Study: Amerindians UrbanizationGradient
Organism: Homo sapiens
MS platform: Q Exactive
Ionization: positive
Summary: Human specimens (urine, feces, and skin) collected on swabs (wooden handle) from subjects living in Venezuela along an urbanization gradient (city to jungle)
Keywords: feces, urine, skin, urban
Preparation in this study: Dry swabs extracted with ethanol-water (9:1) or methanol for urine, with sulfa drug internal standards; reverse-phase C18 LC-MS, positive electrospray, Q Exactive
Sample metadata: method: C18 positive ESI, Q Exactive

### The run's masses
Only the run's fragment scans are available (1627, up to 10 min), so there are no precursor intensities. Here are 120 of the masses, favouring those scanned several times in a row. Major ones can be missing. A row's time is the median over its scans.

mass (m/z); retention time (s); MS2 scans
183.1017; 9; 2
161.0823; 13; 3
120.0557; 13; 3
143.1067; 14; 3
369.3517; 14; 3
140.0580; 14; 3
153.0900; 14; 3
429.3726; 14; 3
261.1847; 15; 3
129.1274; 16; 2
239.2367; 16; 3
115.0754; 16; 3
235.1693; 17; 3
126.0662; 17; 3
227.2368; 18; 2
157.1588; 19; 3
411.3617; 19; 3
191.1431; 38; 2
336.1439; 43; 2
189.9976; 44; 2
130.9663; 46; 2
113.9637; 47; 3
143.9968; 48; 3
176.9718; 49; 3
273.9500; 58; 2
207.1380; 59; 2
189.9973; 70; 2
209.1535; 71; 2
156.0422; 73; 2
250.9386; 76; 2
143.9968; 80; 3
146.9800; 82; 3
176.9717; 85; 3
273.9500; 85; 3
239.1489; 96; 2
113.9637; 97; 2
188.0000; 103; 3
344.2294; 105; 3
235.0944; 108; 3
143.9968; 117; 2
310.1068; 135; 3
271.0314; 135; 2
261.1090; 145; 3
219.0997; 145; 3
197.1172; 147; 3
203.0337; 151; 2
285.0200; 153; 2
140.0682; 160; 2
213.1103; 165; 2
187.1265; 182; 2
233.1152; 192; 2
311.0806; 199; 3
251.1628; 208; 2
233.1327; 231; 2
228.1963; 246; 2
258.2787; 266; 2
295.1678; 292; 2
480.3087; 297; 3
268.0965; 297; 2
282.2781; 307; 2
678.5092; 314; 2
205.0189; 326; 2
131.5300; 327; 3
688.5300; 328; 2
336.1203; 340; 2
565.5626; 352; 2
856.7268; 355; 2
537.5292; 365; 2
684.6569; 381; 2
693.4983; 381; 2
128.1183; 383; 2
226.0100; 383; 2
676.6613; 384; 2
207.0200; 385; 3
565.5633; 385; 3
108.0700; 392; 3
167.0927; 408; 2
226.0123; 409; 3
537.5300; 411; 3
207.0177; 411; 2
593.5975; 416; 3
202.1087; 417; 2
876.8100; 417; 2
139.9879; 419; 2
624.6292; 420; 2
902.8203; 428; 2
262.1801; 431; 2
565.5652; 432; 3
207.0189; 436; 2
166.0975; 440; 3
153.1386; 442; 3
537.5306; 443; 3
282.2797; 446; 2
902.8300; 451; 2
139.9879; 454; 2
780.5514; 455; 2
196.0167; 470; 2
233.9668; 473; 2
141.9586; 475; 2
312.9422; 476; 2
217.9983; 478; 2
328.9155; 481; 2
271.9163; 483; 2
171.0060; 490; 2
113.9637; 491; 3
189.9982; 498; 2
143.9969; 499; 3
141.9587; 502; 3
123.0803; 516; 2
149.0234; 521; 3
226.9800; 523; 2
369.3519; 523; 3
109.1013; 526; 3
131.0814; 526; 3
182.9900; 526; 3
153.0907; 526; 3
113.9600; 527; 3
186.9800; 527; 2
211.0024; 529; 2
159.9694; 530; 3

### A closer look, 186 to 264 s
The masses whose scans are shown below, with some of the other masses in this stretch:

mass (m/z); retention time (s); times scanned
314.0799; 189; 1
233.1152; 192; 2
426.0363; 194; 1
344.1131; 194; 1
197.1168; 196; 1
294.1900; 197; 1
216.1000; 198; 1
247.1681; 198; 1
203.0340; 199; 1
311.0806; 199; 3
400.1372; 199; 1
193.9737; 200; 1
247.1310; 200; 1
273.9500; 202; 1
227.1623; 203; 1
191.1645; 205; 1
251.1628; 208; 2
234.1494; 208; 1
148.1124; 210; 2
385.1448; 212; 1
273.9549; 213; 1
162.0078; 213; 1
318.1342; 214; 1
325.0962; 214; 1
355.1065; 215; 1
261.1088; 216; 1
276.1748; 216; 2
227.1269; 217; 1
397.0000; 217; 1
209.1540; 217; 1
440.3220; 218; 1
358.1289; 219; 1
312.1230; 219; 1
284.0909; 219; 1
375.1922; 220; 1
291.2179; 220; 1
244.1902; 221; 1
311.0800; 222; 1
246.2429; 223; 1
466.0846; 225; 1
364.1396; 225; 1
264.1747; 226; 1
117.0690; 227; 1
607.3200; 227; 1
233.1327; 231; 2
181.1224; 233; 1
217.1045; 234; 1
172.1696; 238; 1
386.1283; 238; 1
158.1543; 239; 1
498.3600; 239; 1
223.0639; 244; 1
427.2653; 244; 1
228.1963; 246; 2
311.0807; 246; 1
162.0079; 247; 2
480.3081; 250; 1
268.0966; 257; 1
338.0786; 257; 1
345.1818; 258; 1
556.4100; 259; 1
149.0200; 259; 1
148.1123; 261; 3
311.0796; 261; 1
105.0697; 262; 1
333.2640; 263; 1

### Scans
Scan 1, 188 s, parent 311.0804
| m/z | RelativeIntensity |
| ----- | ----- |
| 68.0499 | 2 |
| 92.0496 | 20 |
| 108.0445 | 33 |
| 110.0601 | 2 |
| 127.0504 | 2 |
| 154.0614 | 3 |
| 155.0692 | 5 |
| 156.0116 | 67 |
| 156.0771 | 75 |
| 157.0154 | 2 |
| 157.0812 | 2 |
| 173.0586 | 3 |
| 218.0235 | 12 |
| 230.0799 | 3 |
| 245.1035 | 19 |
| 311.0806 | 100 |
[M+H]+, C12H14N4O4S, COc1cc(NS(=O)(=O)c2ccc(N)cc2)nc(OC)n1, Sulfadimethoxine [level 2] Ambiguous: Sulfadoxine (COc1ncnc(NS(=O)(=O)c2ccc(N)cc2)c1OC) fits too.
Peaks:
- 92.0496 C6H6N+
- 108.0445 C6H6NO+
- 110.0601 C6H8NO+
- 127.0504 C5H7N2O2+
- 154.0614 C6H8N3O2+
- 156.0116 C6H6NO2S+
- 156.0771 C6H10N3O2+
- 218.0235 C6H8N3O4S+ (C6H7N lost)
- 245.1035 C12H13N4O2+ (H2O2S lost)
- 311.0806 precursor

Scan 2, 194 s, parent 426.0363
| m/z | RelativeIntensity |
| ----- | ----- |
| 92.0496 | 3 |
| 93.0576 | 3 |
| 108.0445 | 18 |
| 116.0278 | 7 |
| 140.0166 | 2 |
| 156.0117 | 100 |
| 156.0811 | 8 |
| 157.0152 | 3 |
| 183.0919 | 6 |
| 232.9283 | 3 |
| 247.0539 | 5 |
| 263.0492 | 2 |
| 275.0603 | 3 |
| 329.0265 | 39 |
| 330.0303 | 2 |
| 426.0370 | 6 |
Ion C15H16N5O4S3+, likely [M+H]+ of C15H15N5O4S3; structure open. (p = 1.00).
Possible structures for C15H15N5O4S3 [M+H]+ (probability):
- Cc1nnc(NS(=O)(=O)c2ccc(NS(=O)(=O)c3ccc(N)cc3)cc2)s1 (in silico) 0.22
- something else 0.78
Peaks:
- 108.0445 C6H6NO+
- 116.0278 C3H6N3S+
- 156.0117 C6H6NO2S+
- 156.0811 C11H10N+
- 247.0539 C12H11N2O2S+
- 329.0265 C10H11N5O4S2+•
- 426.0370 precursor

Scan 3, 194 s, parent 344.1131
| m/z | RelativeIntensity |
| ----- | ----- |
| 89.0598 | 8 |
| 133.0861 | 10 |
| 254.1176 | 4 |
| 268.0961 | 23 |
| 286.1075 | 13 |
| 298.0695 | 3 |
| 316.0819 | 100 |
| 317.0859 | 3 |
Ion C18H18NO6+, likely [M+H]+ of C18H17NO6; structure open. (p = 0.71).
Peaks:
- 89.0598 C4H9O2+
- 254.1176 C16H16NO2+ (C2H2O4 lost)
- 268.0961 C16H14NO3+ (C2H4O3 lost)
- 286.1075 C16H16NO4+ (C2H2O2 lost)
- 316.0819 C16H14NO6+ (C2H4 lost)

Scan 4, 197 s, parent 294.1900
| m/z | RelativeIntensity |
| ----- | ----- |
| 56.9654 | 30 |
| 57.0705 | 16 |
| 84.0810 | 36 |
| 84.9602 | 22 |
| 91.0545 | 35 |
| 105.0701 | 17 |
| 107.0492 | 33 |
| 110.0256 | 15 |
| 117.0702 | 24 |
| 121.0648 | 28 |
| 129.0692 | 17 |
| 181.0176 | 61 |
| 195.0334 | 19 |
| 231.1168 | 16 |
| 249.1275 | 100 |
Fragments with one fitting formula: 121.0648 C8H9O+, 117.0702 C9H9+, 107.0492 C7H7O+, 105.0701 C8H9+, 91.0545 C7H7+, 84.0810 C5H10N+, 57.0705 C4H9+. Commonly read as 91.0545 (benzyl or tropylium), 84.0810 (lysine or pipecolate immonium), though other structures fit. No formula scored well. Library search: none.

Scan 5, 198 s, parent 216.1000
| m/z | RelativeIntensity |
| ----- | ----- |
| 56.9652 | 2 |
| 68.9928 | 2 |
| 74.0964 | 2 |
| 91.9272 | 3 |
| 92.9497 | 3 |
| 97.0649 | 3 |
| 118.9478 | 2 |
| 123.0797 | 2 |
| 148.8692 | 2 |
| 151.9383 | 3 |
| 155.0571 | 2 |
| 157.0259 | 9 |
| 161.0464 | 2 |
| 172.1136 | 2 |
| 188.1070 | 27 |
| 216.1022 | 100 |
Mass differences fit C3H9N to 157.0259. Fragments with one fitting formula: 97.0649 C6H9O+, 74.0964 C4H12N+. No formula scored well. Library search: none.

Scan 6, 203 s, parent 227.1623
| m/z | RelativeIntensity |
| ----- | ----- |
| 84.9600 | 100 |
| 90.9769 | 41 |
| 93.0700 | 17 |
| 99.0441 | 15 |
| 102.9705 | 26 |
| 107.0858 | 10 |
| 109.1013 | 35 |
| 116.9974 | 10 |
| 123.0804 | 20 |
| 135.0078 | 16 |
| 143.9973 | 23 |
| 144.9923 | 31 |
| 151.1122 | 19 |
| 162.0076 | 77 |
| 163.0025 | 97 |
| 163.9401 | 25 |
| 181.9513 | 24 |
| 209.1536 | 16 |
Fragments with one fitting formula: 151.1122 C10H15O+, 123.0804 C8H11O+, 109.1013 C8H13+, 99.0441 C5H7O2+, 93.0700 C7H9+. No formula scored well. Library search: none.

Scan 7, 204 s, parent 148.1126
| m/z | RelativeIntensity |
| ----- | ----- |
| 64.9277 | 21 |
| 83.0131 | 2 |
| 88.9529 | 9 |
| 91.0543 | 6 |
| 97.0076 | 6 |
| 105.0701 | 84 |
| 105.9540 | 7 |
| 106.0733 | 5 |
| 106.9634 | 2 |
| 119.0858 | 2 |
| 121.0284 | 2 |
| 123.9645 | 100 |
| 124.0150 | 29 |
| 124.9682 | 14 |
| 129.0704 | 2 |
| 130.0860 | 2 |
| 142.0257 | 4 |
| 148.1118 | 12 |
Ion formula probably C10H14N+. This spectrum alone may not be enough to confirm it. Much of the strong signal is not assigned to this ion.

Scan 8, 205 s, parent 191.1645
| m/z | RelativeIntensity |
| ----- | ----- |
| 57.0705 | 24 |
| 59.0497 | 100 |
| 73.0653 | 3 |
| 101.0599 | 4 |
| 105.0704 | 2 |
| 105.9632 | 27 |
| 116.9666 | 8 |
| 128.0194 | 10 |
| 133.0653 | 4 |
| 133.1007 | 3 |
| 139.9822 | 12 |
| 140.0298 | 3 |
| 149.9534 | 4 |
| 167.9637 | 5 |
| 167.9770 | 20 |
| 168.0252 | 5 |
Ion C10H23O3+, likely [M+H]+ of C10H22O3; structure open. (p = 0.98). Likely class: Organooxygen compounds.
Possible structures for C10H22O3 [M+H]+ (probability):
- 1-(1-butoxypropan-2-yloxy)propan-2-ol, CCCCOCC(C)OCC(C)O 0.21
- 3-(3-butoxypropoxy)propan-1-ol, CCCCOCCCOCCCO (in silico) 0.05
- 2-(2-butoxypropoxy)propan-1-ol, CCCCOC(C)COC(C)CO 0.04
- something else 0.70
Peaks:
- 57.0705 C4H9+
- 59.0497 C3H7O+
- 101.0599 C5H9O2+

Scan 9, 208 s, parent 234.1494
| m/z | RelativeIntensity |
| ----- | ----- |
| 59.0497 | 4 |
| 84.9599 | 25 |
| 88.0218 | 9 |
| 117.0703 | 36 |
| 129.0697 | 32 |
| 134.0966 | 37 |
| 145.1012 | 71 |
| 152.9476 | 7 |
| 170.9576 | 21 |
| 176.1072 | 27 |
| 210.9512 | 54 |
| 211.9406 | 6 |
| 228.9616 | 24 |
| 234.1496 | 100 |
Ion formula probably C14H20NO2+. (p = 0.89).
Peaks:
- 59.0497 C3H7O+
- 117.0703 C9H9+
- 129.0697 C10H9+
- 134.0966 C9H12N+
- 145.1012 C11H13+ (C3H7NO2 lost)
- 176.1072 C11H14NO+ (C3H6O lost)
- 234.1496 precursor

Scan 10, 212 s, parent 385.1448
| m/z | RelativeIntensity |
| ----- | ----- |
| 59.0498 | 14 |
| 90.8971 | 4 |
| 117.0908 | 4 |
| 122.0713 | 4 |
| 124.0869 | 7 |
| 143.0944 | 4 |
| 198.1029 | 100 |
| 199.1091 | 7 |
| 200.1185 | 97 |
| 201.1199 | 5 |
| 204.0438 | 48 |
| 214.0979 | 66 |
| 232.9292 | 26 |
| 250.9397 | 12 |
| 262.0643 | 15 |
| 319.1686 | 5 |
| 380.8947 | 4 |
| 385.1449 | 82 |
Ion C18H21N6O2S+, likely [M+H]+ of C18H20N6O2S; structure open. (p = 0.98). Likely class: Benzene and substituted derivatives.
Possible structures for C18H20N6O2S [M+H]+ (probability):
- Cc1cc(C)nc(Nc2ccc(S(=O)(=O)Nc3nc(C)cc(C)n3)cc2)n1 (in silico) 0.23
- something else 0.77
Peaks:
- 59.0498 C3H7O+
- 122.0713 C6H8N3+
- 124.0869 C6H10N3+
- 200.1185 C12H14N3+
- 214.0979 C12H12N3O+
- 262.0643 C12H12N3O2S+
- 385.1449 precursor

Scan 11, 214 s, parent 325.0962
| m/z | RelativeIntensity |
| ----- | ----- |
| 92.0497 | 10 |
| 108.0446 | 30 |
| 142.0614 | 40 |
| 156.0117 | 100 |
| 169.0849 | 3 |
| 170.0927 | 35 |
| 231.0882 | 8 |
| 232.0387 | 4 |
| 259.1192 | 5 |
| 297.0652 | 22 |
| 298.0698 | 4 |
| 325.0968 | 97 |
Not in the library, but it fragments like sulfacytine (CCn1ccc(NS(=O)(=O)c2ccc(N)cc2)nc1=O) offset by +30.0106 = +CH2O. Formula C13H16N4O4S, [M+H]+. The formula is firmer than the structure.
Peaks:
- 92.0497 C6H6N+
- 108.0446 C6H6NO+
- 142.0614 C5H8N3O2+
- 156.0117 C6H6NO2S+
- 170.0927 C7H12N3O2+
- 325.0968 precursor

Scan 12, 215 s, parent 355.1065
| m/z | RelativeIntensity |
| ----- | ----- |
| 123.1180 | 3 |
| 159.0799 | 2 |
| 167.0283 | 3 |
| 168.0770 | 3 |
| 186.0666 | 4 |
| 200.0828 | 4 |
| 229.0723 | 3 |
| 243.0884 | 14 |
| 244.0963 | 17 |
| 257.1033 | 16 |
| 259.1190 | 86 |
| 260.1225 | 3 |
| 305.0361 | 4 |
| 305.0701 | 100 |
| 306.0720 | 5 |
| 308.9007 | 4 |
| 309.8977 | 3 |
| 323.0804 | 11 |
Ion C14H19N4O5S+, likely [M+H]+ of C14H18N4O5S; structure open. (p = 0.96).
Peaks:
- 200.0828 C11H10N3O+
- 243.0884 C12H11N4O2+
- 244.0963 C12H12N4O2+•
- 257.1033 C13H13N4O2+
- 259.1190 C13H15N4O2+ (CH4O3S lost)
- 305.0701 C13H13N4O3S+
- 323.0804 C13H15N4O4S+ (CH4O lost)

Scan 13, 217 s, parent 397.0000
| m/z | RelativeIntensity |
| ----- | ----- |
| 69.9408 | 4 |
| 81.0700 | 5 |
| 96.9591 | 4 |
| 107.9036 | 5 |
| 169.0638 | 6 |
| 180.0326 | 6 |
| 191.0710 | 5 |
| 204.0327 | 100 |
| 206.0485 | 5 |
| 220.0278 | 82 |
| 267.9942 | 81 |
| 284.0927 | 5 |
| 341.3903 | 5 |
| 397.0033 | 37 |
Fragments with one fitting formula: 81.0700 C6H9+. Candidate ion formulas, none certain: C13H10N4O7PS+ 0.13; C11H13N2O10S2+ 0.11. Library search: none.

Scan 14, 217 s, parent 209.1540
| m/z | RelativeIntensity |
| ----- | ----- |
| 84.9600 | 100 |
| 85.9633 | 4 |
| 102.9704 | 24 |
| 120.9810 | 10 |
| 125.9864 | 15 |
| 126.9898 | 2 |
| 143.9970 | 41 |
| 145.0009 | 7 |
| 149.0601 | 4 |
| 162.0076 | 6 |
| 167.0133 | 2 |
Ion formula C13H21O2+; adduct and structure open. A better scan would help confirm this. Much of the strong signal is not assigned to this ion.

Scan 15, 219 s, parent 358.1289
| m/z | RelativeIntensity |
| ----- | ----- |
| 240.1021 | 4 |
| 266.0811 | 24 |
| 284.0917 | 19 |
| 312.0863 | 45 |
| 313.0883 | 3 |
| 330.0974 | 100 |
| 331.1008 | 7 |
Ion C19H20NO6+, likely [M+H]+ of C19H19NO6; structure open. (p = 0.88).
Possible structures for C19H19NO6 [M+H]+ (probability):
- CCOC(=O)c1cn2c(cc1=O)-c1cc3c(cc1CC2)OCC(O)CO3 0.10
- something else 0.90
Peaks:
- 266.0811 C16H12NO3+ (C3H8O3 lost)
- 284.0917 C16H14NO4+ (C3H6O2 lost)
- 312.0863 C17H14NO5+ (C2H6O lost)
- 330.0974 C17H16NO6+ (C2H4 lost)

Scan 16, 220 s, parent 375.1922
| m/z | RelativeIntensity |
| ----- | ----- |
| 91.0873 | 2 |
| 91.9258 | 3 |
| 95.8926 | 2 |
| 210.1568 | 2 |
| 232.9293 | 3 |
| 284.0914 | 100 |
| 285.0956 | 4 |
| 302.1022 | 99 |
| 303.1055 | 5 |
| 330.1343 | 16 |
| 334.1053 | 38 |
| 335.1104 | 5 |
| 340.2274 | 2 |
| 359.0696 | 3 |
Ion formula probably C20H27N2O5+. Much of the strong signal is not assigned to this ion.

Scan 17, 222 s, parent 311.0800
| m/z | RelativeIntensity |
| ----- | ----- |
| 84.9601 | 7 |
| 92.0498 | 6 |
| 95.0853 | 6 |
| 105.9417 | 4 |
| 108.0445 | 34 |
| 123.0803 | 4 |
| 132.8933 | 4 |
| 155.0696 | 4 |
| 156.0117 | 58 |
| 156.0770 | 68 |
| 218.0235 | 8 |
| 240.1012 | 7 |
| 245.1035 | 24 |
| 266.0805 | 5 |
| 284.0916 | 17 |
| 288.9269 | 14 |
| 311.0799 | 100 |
Tentative: Sulfadimethoxine (C12H14N4O4S, [M+H]+), COc1cc(NS(=O)(=O)c2ccc(N)cc2)nc(OC)n1, or a close isomer. Could also be Sulfadoxine (COc1ncnc(NS(=O)(=O)c2ccc(N)cc2)c1OC).
Peaks:
- 92.0498 C6H6N+
- 108.0445 C6H6NO+
- 155.0696 C8H11O3+
- 156.0117 C6H6NO2S+
- 156.0770 C6H10N3O2+
- 218.0235 C6H8N3O4S+ (C6H7N lost)
- 245.1035 C12H13N4O2+ (H2O2S lost)
- 311.0799 precursor

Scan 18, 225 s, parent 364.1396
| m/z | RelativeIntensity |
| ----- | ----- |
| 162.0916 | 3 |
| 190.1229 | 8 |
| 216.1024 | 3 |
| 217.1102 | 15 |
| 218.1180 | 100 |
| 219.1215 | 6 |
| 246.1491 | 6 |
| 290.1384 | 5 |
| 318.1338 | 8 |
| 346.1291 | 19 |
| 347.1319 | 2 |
Ion C18H22NO7+, likely [M+H]+ of C18H21NO7; structure open. (p = 0.73).
Peaks:
- 190.1229 C12H16NO+
- 217.1102 C13H15NO2+•
- 218.1180 C13H16NO2+
- 246.1491 C15H20NO2+
- 290.1384 C16H20NO4+ (C2H2O3 lost)
- 318.1338 C17H20NO5+ (CH2O2 lost)
- 346.1291 C18H20NO6+ (H2O lost)

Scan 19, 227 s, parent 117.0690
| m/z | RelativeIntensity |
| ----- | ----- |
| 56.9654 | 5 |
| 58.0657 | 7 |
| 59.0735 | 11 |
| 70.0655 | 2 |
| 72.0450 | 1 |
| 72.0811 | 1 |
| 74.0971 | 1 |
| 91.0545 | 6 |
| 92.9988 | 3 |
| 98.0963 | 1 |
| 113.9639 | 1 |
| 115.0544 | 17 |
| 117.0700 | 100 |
Fragments with one fitting formula: 115.0544 C9H7+, 91.0545 C7H7+. Commonly read as 91.0545 (benzyl or tropylium), though other structures fit. No formula scored well. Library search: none.

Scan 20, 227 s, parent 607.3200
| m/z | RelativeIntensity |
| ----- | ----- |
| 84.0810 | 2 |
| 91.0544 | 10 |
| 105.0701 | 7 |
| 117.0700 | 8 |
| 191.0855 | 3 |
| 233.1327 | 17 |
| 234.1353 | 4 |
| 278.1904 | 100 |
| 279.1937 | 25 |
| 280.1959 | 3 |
Fragments with one fitting formula: 117.0700 C9H9+, 105.0701 C8H9+, 91.0544 C7H7+. No formula scored well. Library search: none.

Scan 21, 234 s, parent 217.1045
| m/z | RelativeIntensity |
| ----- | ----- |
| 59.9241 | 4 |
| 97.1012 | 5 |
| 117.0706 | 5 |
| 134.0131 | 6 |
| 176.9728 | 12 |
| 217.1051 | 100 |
Ion formula probably C14H17S+. Another ion of the same compound would help confirm this.

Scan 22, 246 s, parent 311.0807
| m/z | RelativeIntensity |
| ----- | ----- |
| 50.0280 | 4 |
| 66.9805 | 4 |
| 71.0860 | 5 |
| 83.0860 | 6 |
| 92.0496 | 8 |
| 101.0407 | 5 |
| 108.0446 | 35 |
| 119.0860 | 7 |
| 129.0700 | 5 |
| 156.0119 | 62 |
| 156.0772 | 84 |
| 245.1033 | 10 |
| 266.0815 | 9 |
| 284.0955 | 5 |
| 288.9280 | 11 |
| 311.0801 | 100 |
[M+H]+ of C12H14N4O4S, probably Sulfadimethoxine, COc1cc(NS(=O)(=O)c2ccc(N)cc2)nc(OC)n1. (p = 0.75).
Possible structures for C12H14N4O4S [M+H]+ (probability):
- Sulfadimethoxine, COc1cc(NS(=O)(=O)c2ccc(N)cc2)nc(OC)n1 0.75
- sulphamoprine, COc1cc(OC)nc(NS(=O)(=O)c2ccc(N)cc2)n1 0.09
- Sulfadoxine, COc1ncnc(NS(=O)(=O)c2ccc(N)cc2)c1OC 0.05
- something else 0.11
Peaks:
- 71.0860 C5H11+
- 83.0860 C6H11+
- 92.0496 C6H6N+ from *c1ccc(N)cc1
- 108.0446 C6H6NO+
- 119.0860 C9H11+
- 129.0700 C10H9+
- 156.0119 C6H6NO2S+ from *S(=O)(=O)c1ccc(N)cc1
- 156.0772 C6H10N3O2+ from *Nc1cc(OC)nc(OC)n1
- 245.1033 C12H13N4O2+ (H2O2S lost)
- 311.0801 precursor

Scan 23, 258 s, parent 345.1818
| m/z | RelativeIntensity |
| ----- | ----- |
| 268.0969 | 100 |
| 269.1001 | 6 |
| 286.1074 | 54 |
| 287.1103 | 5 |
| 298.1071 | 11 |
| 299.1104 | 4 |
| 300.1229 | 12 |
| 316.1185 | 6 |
Ion formula probably C19H25N2O4+. (p = 0.77).
Possible structures for C19H21NO4 [M+NH4]+ (probability):
- CCCOC(=O)c1cccc(N2C(=O)C3C4CCC(C4)C3C2=O)c1 0.12
- CC(C)OC(=O)c1cccc(N2C(=O)C3C4CCC(C4)C3C2=O)c1 0.08
- CC(C)OC(=O)c1cc2cc3c4c(c2oc1=O)CCCN4CCC3 0.04
- something else 0.76
Peaks:
- 268.0969 C16H14NO3+
- 286.1074 C16H16NO4+ (C3H9N lost)
- 300.1229 C17H18NO4+ (C2H7N lost)

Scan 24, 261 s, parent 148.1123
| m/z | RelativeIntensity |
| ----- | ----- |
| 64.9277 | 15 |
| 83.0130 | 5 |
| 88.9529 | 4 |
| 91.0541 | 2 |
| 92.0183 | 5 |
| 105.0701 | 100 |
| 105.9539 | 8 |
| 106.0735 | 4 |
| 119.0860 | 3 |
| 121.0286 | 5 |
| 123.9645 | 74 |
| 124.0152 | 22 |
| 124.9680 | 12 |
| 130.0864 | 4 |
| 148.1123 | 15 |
Ion formula probably C10H14N+. This spectrum alone may not be enough to confirm it. Much of the strong signal is not assigned to this ion.

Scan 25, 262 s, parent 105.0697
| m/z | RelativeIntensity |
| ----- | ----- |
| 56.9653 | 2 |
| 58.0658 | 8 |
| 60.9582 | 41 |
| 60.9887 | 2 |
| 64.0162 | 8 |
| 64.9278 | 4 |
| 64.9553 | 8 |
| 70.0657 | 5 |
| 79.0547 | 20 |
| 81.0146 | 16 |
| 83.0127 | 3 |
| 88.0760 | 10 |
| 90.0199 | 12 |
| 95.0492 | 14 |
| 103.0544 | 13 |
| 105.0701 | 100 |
Fragments with one fitting formula: 103.0544 C8H7+, 79.0547 C6H7+. No formula scored well. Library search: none.

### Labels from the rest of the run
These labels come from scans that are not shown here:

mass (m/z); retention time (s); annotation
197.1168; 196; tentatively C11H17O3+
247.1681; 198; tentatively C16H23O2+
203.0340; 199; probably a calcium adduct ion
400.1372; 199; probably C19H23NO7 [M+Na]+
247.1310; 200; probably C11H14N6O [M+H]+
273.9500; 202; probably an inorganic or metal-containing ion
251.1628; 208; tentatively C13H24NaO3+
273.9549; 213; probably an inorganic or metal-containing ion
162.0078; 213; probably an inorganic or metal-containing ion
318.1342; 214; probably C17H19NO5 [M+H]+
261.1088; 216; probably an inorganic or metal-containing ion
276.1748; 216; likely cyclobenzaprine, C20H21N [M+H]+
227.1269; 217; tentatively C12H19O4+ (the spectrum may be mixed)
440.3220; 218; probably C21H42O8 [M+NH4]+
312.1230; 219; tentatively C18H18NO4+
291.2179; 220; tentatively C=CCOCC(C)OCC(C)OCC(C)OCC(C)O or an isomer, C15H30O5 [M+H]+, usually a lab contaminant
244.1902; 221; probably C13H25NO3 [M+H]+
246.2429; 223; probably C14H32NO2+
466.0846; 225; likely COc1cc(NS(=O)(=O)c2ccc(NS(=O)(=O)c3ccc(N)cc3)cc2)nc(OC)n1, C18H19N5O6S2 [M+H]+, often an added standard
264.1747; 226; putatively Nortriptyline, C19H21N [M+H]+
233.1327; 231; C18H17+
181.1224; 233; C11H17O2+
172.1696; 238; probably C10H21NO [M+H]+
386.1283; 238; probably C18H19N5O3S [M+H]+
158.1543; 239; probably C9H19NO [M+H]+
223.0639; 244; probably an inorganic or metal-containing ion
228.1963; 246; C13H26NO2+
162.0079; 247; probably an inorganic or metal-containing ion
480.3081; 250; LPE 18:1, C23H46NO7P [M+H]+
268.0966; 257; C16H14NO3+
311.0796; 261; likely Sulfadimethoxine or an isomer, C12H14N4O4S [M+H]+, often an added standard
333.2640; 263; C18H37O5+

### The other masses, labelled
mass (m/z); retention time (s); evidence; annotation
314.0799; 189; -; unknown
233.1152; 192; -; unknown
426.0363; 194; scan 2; probably C15H15N5O4S3 [M+H]+
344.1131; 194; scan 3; probably C18H17NO6 [M+H]+
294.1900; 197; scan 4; unknown
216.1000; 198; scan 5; unknown
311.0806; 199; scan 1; putatively Sulfadimethoxine or an isomer, C12H14N4O4S [M+H]+, often an added standard
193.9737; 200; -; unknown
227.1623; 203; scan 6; unknown
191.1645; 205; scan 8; probably C10H22O3 [M+H]+
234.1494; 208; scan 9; tentatively C14H20NO2+
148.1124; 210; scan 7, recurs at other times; tentatively C10H14N+ (the spectrum may be mixed) (perhaps background, or a peak's tail)
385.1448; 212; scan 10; probably C18H20N6O2S [M+H]+
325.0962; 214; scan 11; probably C13H16N4O4S [M+H]+
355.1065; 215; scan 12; probably C14H18N4O5S [M+H]+
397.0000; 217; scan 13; unknown
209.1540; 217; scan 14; probably C13H21O2+ (the spectrum may be mixed)
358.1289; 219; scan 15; probably C19H19NO6 [M+H]+
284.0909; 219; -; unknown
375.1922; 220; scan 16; tentatively C20H27N2O5+ (the spectrum may be mixed)
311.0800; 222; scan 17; tentatively Sulfadimethoxine or an isomer, C12H14N4O4S [M+H]+, often an added standard
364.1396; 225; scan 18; probably C18H21NO7 [M+H]+
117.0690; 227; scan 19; unknown
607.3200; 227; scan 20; unknown
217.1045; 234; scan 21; tentatively C14H17S+
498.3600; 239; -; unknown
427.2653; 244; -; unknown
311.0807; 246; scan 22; likely Sulfadimethoxine, C12H14N4O4S [M+H]+, often an added standard
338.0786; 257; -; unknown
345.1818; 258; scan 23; tentatively C19H25N2O4+
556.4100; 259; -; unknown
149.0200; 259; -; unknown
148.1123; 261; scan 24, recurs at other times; tentatively C10H14N+ (the spectrum may be mixed) (perhaps background, or a peak's tail)
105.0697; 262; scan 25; unknown